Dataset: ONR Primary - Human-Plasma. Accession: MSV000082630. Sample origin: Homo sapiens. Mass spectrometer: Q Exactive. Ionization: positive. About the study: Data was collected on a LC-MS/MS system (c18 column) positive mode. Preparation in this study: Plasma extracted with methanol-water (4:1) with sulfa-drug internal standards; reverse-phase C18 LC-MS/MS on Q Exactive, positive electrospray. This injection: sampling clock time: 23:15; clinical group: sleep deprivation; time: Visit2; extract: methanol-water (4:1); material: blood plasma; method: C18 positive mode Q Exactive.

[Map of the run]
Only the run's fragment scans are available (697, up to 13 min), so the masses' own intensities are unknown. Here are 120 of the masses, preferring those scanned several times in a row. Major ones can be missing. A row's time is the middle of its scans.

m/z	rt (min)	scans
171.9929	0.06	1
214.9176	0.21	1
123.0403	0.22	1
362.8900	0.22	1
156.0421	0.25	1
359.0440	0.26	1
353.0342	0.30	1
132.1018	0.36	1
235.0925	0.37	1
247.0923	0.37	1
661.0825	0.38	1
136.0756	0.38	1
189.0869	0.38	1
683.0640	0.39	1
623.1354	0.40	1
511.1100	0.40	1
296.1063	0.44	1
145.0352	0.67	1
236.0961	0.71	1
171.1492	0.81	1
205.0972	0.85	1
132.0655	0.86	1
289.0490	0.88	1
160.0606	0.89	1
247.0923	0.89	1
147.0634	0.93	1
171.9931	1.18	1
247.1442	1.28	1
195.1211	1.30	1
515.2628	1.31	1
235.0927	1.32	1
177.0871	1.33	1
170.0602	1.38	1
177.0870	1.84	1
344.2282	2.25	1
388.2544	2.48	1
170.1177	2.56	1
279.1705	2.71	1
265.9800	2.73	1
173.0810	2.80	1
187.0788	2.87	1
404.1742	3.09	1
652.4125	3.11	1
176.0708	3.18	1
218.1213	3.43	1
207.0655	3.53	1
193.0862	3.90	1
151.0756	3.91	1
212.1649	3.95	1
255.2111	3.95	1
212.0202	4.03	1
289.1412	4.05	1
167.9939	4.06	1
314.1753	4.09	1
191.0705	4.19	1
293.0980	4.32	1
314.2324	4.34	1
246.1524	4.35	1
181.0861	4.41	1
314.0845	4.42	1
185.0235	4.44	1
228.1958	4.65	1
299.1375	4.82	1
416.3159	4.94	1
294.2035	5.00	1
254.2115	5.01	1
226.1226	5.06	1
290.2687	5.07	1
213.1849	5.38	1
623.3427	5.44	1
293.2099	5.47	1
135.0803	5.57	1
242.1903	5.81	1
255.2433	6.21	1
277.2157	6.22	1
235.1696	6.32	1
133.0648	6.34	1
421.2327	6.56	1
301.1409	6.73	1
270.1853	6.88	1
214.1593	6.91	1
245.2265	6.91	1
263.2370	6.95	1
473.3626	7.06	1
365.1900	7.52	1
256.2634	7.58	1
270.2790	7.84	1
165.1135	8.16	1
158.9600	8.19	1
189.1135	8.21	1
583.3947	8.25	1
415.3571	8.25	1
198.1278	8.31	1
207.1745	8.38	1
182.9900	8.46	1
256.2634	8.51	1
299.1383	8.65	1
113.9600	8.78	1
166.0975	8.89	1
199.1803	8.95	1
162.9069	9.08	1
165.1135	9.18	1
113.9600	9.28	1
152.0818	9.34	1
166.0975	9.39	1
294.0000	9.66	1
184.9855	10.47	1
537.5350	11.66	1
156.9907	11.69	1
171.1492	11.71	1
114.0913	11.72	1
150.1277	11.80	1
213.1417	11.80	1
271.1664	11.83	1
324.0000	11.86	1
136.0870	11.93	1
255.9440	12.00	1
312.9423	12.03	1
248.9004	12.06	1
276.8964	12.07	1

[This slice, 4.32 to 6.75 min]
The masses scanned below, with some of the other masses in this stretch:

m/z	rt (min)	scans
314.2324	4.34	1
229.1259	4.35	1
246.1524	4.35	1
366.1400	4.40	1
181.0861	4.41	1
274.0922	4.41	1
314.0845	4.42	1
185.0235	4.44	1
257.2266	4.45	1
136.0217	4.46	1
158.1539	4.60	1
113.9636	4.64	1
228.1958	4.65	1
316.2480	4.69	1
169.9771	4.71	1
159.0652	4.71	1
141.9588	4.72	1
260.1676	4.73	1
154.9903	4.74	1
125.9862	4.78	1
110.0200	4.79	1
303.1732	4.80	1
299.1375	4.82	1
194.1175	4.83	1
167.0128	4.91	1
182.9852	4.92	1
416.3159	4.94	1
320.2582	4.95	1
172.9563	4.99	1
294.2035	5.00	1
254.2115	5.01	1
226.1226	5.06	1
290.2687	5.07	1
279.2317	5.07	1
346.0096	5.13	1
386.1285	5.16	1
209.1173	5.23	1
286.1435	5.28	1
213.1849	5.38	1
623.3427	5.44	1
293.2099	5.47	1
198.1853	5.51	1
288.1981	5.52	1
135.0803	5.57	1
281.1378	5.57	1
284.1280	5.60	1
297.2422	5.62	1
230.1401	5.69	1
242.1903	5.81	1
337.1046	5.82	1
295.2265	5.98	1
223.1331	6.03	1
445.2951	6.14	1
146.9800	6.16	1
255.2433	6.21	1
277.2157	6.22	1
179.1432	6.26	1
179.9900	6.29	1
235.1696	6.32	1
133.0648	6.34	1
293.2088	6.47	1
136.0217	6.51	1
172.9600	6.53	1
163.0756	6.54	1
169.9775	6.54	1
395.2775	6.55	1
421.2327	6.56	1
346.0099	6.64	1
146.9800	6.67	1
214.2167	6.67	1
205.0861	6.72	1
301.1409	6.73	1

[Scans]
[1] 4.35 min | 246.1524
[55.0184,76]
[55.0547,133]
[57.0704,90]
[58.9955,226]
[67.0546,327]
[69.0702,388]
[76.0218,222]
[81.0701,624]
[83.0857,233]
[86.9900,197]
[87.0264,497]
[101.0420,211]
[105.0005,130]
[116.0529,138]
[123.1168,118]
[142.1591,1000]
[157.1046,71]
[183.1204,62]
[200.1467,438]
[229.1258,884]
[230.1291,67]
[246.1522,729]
Likely 2-octyl-1,3-thiazolidine-4-carboxylic acid, CCCCCCCCC1NC(C(=O)O)CS1 (C12H23NO2S, [M+H]+). Likely class: Carboxylic acids and derivatives.
Assigned peaks:
  55.0184 = C3H3O+ (loss of C9H21NOS)
  55.0547 = C4H7+ (loss of C8H17NO2S)
  57.0704 = C4H9+ (piece *CCCC)
  58.9955 = C2H3S+ (loss of C10H21NO2)
  67.0546 = C5H7+ (loss of C7H17NO2S)
  69.0702 = C5H9+ (loss of C7H15NO2S)
  76.0218 = C2H6NS+ (loss of C10H18O2)
  81.0701 = C6H9+ (loss of C6H15NO2S)
  83.0857 = C6H11+ (loss of C6H13NO2S)
  86.9900 = C3H3OS+ (loss of C9H21NO)
  87.0264 = C4H7S+ (loss of C8H17NO2)
  101.0420 = C5H9S+ (loss of C7H15NO2)
  105.0005 = C3H5O2S+ (loss of C9H19N)
  116.0529 = C5H10NS+ (loss of C7H14O2)
  123.1168 = C9H15+ (loss of C3H9NO2S)
  142.1591 = C9H20N+ (loss of C3H4O2S)
  157.1046 = C9H17S+ (loss of C3H7NO2)
  183.1204 = C11H19S+ (loss of CH5NO2)
  200.1467 = C11H22NS+ (loss of CH2O2)
  229.1258 = C12H21O2S+ (loss of NH3)
  246.1522 = C12H24NO2S+ precursor
Structure candidates for C12H23NO2S [M+H]+, most likely first:
  2-octyl-1,3-thiazolidine-4-carboxylic acid, CCCCCCCCC1NC(C(=O)O)CS1, p=0.70
  other, p=0.30

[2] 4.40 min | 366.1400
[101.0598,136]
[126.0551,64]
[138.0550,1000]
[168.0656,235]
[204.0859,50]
Tentatively Gal.beta.1-4GlcNAc, CC(=O)NC1C(O)OC(CO)C(OC2OC(CO)C(O)C(O)C2O)C1O or a related isomer (C14H25NO11, [M+H-H2O]+).
Assigned peaks:
  101.0598 = C5H9O2+
  126.0551 = C6H8NO2+
  138.0550 = C7H8NO2+
  168.0656 = C8H10NO3+ (loss of C6H14O7)
  204.0859 = C8H14NO5+ (loss of C6H10O5)

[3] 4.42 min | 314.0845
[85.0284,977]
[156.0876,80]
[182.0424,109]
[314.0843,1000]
Best ion formula, uncertain: C11H17NNaO8+.
Assigned peaks:
  85.0284 = C4H5O2+
  182.0424 = C6H9NNaO4+ (loss of C5H8O4)
  314.0843 = C11H17NNaO8+ precursor
Structure candidates for C11H17NO8 [M+Na]+, most likely first:
  5-N-Acetyl-2-deoxy-2,3-didehydro-neuraminic acid, CC(=O)NC1C(O)C=C(C(=O)O)OC1C(O)C(O)CO, p=0.39
  other, p=0.61

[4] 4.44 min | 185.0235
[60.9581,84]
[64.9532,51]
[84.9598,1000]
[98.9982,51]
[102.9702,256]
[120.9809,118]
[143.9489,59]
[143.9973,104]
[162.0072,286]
Probably not a sample metabolite as such: calcium adduct ion, CaC5H9N2O3+.

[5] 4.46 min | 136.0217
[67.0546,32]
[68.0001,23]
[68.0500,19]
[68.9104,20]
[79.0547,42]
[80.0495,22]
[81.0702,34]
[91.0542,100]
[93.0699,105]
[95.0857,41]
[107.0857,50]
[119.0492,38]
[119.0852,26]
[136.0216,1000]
Best ion formula, uncertain: C7H6NS+.

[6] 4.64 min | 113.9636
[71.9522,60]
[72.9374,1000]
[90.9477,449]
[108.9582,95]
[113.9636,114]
Probably not a sample metabolite as such: iron adduct ion, FeC2H4NO+.

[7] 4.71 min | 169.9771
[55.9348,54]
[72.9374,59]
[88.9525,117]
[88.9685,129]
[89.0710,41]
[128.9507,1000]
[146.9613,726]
Reads as inorganic or metal-containing ion.

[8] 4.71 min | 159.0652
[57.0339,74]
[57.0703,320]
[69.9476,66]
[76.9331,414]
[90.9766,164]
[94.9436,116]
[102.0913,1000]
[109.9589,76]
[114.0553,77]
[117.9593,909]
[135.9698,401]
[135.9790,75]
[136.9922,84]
Reads as inorganic or metal-containing ion. This scan alone may not settle the call.

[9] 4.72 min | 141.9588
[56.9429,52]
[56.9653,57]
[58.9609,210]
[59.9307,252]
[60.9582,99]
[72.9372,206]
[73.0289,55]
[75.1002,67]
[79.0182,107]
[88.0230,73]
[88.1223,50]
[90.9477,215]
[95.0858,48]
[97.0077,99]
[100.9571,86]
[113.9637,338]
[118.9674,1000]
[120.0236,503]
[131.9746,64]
Reads as inorganic or metal-containing ion.

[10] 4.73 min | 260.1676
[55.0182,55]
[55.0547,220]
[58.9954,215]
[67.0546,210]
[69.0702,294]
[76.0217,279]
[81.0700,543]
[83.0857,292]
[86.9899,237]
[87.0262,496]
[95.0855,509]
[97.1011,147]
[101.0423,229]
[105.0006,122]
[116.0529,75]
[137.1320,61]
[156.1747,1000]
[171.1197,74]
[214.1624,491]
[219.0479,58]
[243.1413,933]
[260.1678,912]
Tentatively 2-nonyl-1,3-thiazolidine-4-carboxylic acid, CCCCCCCCCC1NC(C(=O)O)CS1 (C13H25NO2S, [M+H]+). Likely class: Carboxylic acids and derivatives.
Assigned peaks:
  55.0182 = C3H3O+
  55.0547 = C4H7+
  58.9954 = C2H3S+
  67.0546 = C5H7+ (loss of C8H19NO2S)
  69.0702 = C5H9+ (loss of C8H17NO2S)
  76.0217 = C2H6NS+ (loss of C11H20O2)
  81.0700 = C6H9+ (loss of C7H17NO2S)
  83.0857 = C6H11+ (loss of C7H15NO2S)
  86.9899 = C3H3OS+ (loss of C10H23NO)
  87.0262 = C4H7S+ (loss of C9H19NO2)
  95.0855 = C7H11+ (loss of C6H15NO2S)
  97.1011 = C7H13+ (loss of C6H13NO2S)
  101.0423 = C5H9S+ (loss of C8H17NO2)
  105.0006 = C3H5O2S+ (loss of C10H21N)
  116.0529 = C5H10NS+ (loss of C8H16O2)
  137.1320 = C10H17+ (loss of C3H9NO2S)
  156.1747 = C10H22N+ (loss of C3H4O2S)
  171.1197 = C10H19S+ (loss of C3H7NO2)
  214.1624 = C12H24NS+ (loss of CH2O2)
  243.1413 = C13H23O2S+ (loss of NH3)
  260.1678 = C13H26NO2S+ precursor
Structure candidates for C13H25NO2S [M+H]+, most likely first:
  2-nonyl-1,3-thiazolidine-4-carboxylic acid, CCCCCCCCCC1NC(C(=O)O)CS1, p=0.58
  other, p=0.42

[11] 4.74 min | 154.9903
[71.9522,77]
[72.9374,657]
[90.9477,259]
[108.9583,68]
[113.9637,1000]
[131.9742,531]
Reads as inorganic or metal-containing ion.

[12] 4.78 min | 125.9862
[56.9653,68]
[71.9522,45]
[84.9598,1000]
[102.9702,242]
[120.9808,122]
Probably not a sample metabolite as such: calcium adduct ion, CaC3H4NO2+.

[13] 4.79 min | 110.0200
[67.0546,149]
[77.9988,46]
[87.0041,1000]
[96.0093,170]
Reads as inorganic or metal-containing ion. This scan alone may not settle the call.

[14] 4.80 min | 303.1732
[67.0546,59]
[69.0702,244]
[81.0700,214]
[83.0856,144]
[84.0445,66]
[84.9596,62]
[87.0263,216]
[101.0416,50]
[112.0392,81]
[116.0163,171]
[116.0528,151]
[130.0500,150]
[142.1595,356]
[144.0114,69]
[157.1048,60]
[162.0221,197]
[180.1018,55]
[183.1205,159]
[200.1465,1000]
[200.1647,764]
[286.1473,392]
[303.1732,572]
[M+H]+ of C14H26N2O3S; probably 2-[(2-octyl-1,3-thiazolidine-4-carbonyl)amino]acetic acid, CCCCCCCCC1NC(C(=O)NCC(=O)O)CS1 or a near isomer. Likely class: Carboxylic acids and derivatives.
Assigned peaks:
  67.0546 = C5H7+
  69.0702 = C5H9+
  81.0700 = C6H9+
  83.0856 = C6H11+
  84.0445 = C4H6NO+
  87.0263 = C4H7S+
  101.0416 = C5H9S+
  112.0392 = C5H6NO2+ (loss of C9H21NOS)
  116.0163 = C4H6NOS+ (loss of C10H21NO2)
  116.0528 = C5H10NS+ (loss of C9H17NO3)
  130.0500 = C5H8NO3+ (loss of C9H19NS)
  142.1595 = C9H20N+ (loss of C5H7NO3S)
  144.0114 = C5H6NO2S+ (loss of C9H21NO)
  157.1048 = C9H17S+ (loss of C5H10N2O3)
  162.0221 = C5H8NO3S+ (loss of C9H19N)
  180.1018 = C10H14NO2+
  183.1205 = C11H19S+ (loss of C3H8N2O3)
  200.1465 = C11H22NS+ (loss of C3H5NO3)
  200.1647 = C11H22NO2+ (loss of C3H5NOS)
  286.1473 = C14H24NO3S+ (loss of NH3)
  303.1732 = C14H27N2O3S+ precursor

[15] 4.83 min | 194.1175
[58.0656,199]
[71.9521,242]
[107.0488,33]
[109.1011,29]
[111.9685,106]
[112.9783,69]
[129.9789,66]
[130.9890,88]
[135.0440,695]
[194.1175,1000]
Ion C11H16NO2+, likely [M]+ of C11H16NO2; structure open.
Assigned peaks:
  58.0656 = C3H8N+ (loss of C8H8O2)
  107.0488 = C7H7O+ (loss of C4H9NO)
  109.1011 = C8H13+ (loss of C3H3NO2)
  135.0440 = C8H7O2+ (loss of C3H9N)
  194.1175 = C11H16NO2+ precursor
Structure candidates for C11H16NO2 [M]+, most likely first:
  (4-carboxyphenyl)methyl-trimethylazanium, C[N+](C)(C)Cc1ccc(C(=O)O)cc1, p=0.48
  (3-carboxyphenyl)methyl-trimethylazanium, C[N+](C)(C)Cc1cccc(C(=O)O)c1, p=0.03
  other, p=0.49

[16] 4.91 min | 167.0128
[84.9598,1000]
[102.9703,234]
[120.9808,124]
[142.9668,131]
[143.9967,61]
Reads as inorganic or metal-containing ion.

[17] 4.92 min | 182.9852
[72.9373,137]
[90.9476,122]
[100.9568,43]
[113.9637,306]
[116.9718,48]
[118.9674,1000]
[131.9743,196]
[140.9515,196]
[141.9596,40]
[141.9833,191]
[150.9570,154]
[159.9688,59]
Reads as inorganic or metal-containing ion.

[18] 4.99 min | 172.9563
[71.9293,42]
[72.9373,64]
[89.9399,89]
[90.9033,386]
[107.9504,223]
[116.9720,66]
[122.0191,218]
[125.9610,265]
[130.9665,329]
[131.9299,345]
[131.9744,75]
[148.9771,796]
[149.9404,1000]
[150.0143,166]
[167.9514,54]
Reads as inorganic or metal-containing ion.

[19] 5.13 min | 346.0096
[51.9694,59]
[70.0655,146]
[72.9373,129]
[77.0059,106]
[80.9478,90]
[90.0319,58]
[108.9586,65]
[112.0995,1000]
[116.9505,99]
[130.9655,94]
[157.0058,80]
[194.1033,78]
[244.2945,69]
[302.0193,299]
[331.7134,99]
Losses from the precursor: CO2 to 302.0193. By mass alone: 70.0655 C4H8N+. Formula: undetermined. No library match.

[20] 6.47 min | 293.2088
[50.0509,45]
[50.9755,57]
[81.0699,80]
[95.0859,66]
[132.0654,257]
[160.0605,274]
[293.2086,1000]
Best ion formula, uncertain: C16H30NaO3+. Another ion of the same compound would help confirm this.

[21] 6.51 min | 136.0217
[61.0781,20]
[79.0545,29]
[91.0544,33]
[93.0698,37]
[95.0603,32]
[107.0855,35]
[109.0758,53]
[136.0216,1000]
Reads as inorganic or metal-containing ion. This scan alone may not settle the call.

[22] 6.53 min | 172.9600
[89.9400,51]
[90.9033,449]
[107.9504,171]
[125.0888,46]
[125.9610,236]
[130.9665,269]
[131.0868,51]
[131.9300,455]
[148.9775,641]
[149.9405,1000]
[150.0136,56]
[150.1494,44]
Reads as inorganic or metal-containing ion.

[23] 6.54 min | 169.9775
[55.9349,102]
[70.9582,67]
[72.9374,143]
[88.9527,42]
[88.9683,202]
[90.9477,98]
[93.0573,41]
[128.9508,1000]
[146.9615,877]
Reads as inorganic or metal-containing ion.

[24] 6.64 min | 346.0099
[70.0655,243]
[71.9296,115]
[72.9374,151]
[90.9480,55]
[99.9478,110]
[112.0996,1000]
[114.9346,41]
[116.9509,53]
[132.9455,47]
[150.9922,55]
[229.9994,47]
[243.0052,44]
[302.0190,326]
Probably not a sample metabolite as such: iron adduct ion, FeC10H14N2O8+.

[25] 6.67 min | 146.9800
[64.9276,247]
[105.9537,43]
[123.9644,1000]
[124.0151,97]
Reads as inorganic or metal-containing ion. This scan alone may not settle the call.

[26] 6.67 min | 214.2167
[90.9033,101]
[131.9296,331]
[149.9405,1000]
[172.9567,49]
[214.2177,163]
Reads as inorganic or metal-containing ion.

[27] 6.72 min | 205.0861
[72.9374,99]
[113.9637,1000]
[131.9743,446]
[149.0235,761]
Composition C12H13O3+; not identified further. Much of the strong signal is not assigned to this ion.

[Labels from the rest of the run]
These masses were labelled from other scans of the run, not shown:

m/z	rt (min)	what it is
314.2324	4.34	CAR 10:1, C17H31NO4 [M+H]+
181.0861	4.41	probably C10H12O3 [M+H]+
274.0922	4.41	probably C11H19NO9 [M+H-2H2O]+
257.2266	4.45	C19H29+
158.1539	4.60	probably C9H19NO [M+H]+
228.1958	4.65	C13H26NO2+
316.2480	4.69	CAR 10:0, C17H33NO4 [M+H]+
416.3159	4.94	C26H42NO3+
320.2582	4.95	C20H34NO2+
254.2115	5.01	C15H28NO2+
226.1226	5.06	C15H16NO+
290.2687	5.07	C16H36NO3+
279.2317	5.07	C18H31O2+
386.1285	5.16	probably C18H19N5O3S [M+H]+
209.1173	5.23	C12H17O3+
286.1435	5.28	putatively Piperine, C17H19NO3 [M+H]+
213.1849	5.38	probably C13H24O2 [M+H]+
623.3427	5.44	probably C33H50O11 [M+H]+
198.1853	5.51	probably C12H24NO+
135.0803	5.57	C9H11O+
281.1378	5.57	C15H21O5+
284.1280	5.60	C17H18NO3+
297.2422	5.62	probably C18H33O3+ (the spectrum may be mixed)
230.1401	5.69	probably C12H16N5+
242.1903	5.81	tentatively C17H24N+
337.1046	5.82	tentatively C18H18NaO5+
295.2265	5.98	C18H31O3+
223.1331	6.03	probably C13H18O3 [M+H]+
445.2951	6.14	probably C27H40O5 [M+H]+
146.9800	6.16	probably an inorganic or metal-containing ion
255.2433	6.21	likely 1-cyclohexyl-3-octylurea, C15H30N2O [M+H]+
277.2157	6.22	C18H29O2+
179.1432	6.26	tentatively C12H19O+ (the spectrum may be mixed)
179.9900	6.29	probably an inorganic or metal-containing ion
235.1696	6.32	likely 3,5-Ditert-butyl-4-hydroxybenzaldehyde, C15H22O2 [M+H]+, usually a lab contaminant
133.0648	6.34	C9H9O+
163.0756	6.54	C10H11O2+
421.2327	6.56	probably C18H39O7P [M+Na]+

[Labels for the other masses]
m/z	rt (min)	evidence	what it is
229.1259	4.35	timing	probably [M+H-NH3]+ of the molecule that gives 246.1524 (likely 2-octyl-1,3-thiazolidine-4-carboxylic acid)
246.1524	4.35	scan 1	likely 2-octyl-1,3-thiazolidine-4-carboxylic acid, C12H23NO2S [M+H]+
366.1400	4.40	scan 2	tentatively Gal.beta.1-4GlcNAc or an isomer, C14H25NO11 [M+H-H2O]+
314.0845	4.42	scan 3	tentatively C11H17NNaO8+
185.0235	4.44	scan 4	probably a calcium adduct ion
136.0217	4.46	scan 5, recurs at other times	tentatively C7H6NS+ (perhaps background, or a peak's tail)
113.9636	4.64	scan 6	probably an iron adduct ion
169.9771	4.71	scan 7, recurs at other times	probably an inorganic or metal-containing ion (perhaps background, or a peak's tail)
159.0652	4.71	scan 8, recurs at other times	probably an inorganic or metal-containing ion (perhaps background, or a peak's tail)
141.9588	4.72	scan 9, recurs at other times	probably an inorganic or metal-containing ion (perhaps background, or a peak's tail)
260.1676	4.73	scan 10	tentatively 2-nonyl-1,3-thiazolidine-4-carboxylic acid, C13H25NO2S [M+H]+
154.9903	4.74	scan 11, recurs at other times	probably an inorganic or metal-containing ion (perhaps background, or a peak's tail)
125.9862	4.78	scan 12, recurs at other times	probably a calcium adduct ion (perhaps background, or a peak's tail)
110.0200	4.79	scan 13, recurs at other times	probably an inorganic or metal-containing ion (perhaps background, or a peak's tail)
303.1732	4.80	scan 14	likely 2-[(2-octyl-1,3-thiazolidine-4-carbonyl)amino]acetic acid or an isomer, C14H26N2O3S [M+H]+
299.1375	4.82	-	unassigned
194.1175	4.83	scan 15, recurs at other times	probably C11H16NO2 [M]+ (perhaps background, or a peak's tail)
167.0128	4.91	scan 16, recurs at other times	probably an inorganic or metal-containing ion (perhaps background, or a peak's tail)
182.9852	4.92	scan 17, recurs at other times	probably an inorganic or metal-containing ion (perhaps background, or a peak's tail)
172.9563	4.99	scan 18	probably an inorganic or metal-containing ion
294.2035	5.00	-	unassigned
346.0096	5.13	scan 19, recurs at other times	unassigned (perhaps background, or a peak's tail)
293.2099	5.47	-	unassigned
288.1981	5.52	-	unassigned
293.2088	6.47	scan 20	tentatively C16H30NaO3+
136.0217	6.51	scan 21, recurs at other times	probably an inorganic or metal-containing ion (perhaps background, or a peak's tail)
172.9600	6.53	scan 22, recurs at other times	probably an inorganic or metal-containing ion (perhaps background, or a peak's tail)
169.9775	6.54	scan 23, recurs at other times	probably an inorganic or metal-containing ion (perhaps background, or a peak's tail)
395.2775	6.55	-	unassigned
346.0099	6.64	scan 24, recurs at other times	probably an iron adduct ion (perhaps background, or a peak's tail)
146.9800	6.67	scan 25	probably an inorganic or metal-containing ion
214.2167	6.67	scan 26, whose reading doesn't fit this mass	unassigned
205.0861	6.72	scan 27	probably C12H13O3+ (the spectrum may be mixed)
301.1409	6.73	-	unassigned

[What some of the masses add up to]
- At 4.35 min, 2 masses probably come from one molecule, likely 2-octyl-1,3-thiazolidine-4-carboxylic acid (C12H23NO2S): 246.1524 [M+H]+ and 229.1259 [M+H-NH3]+.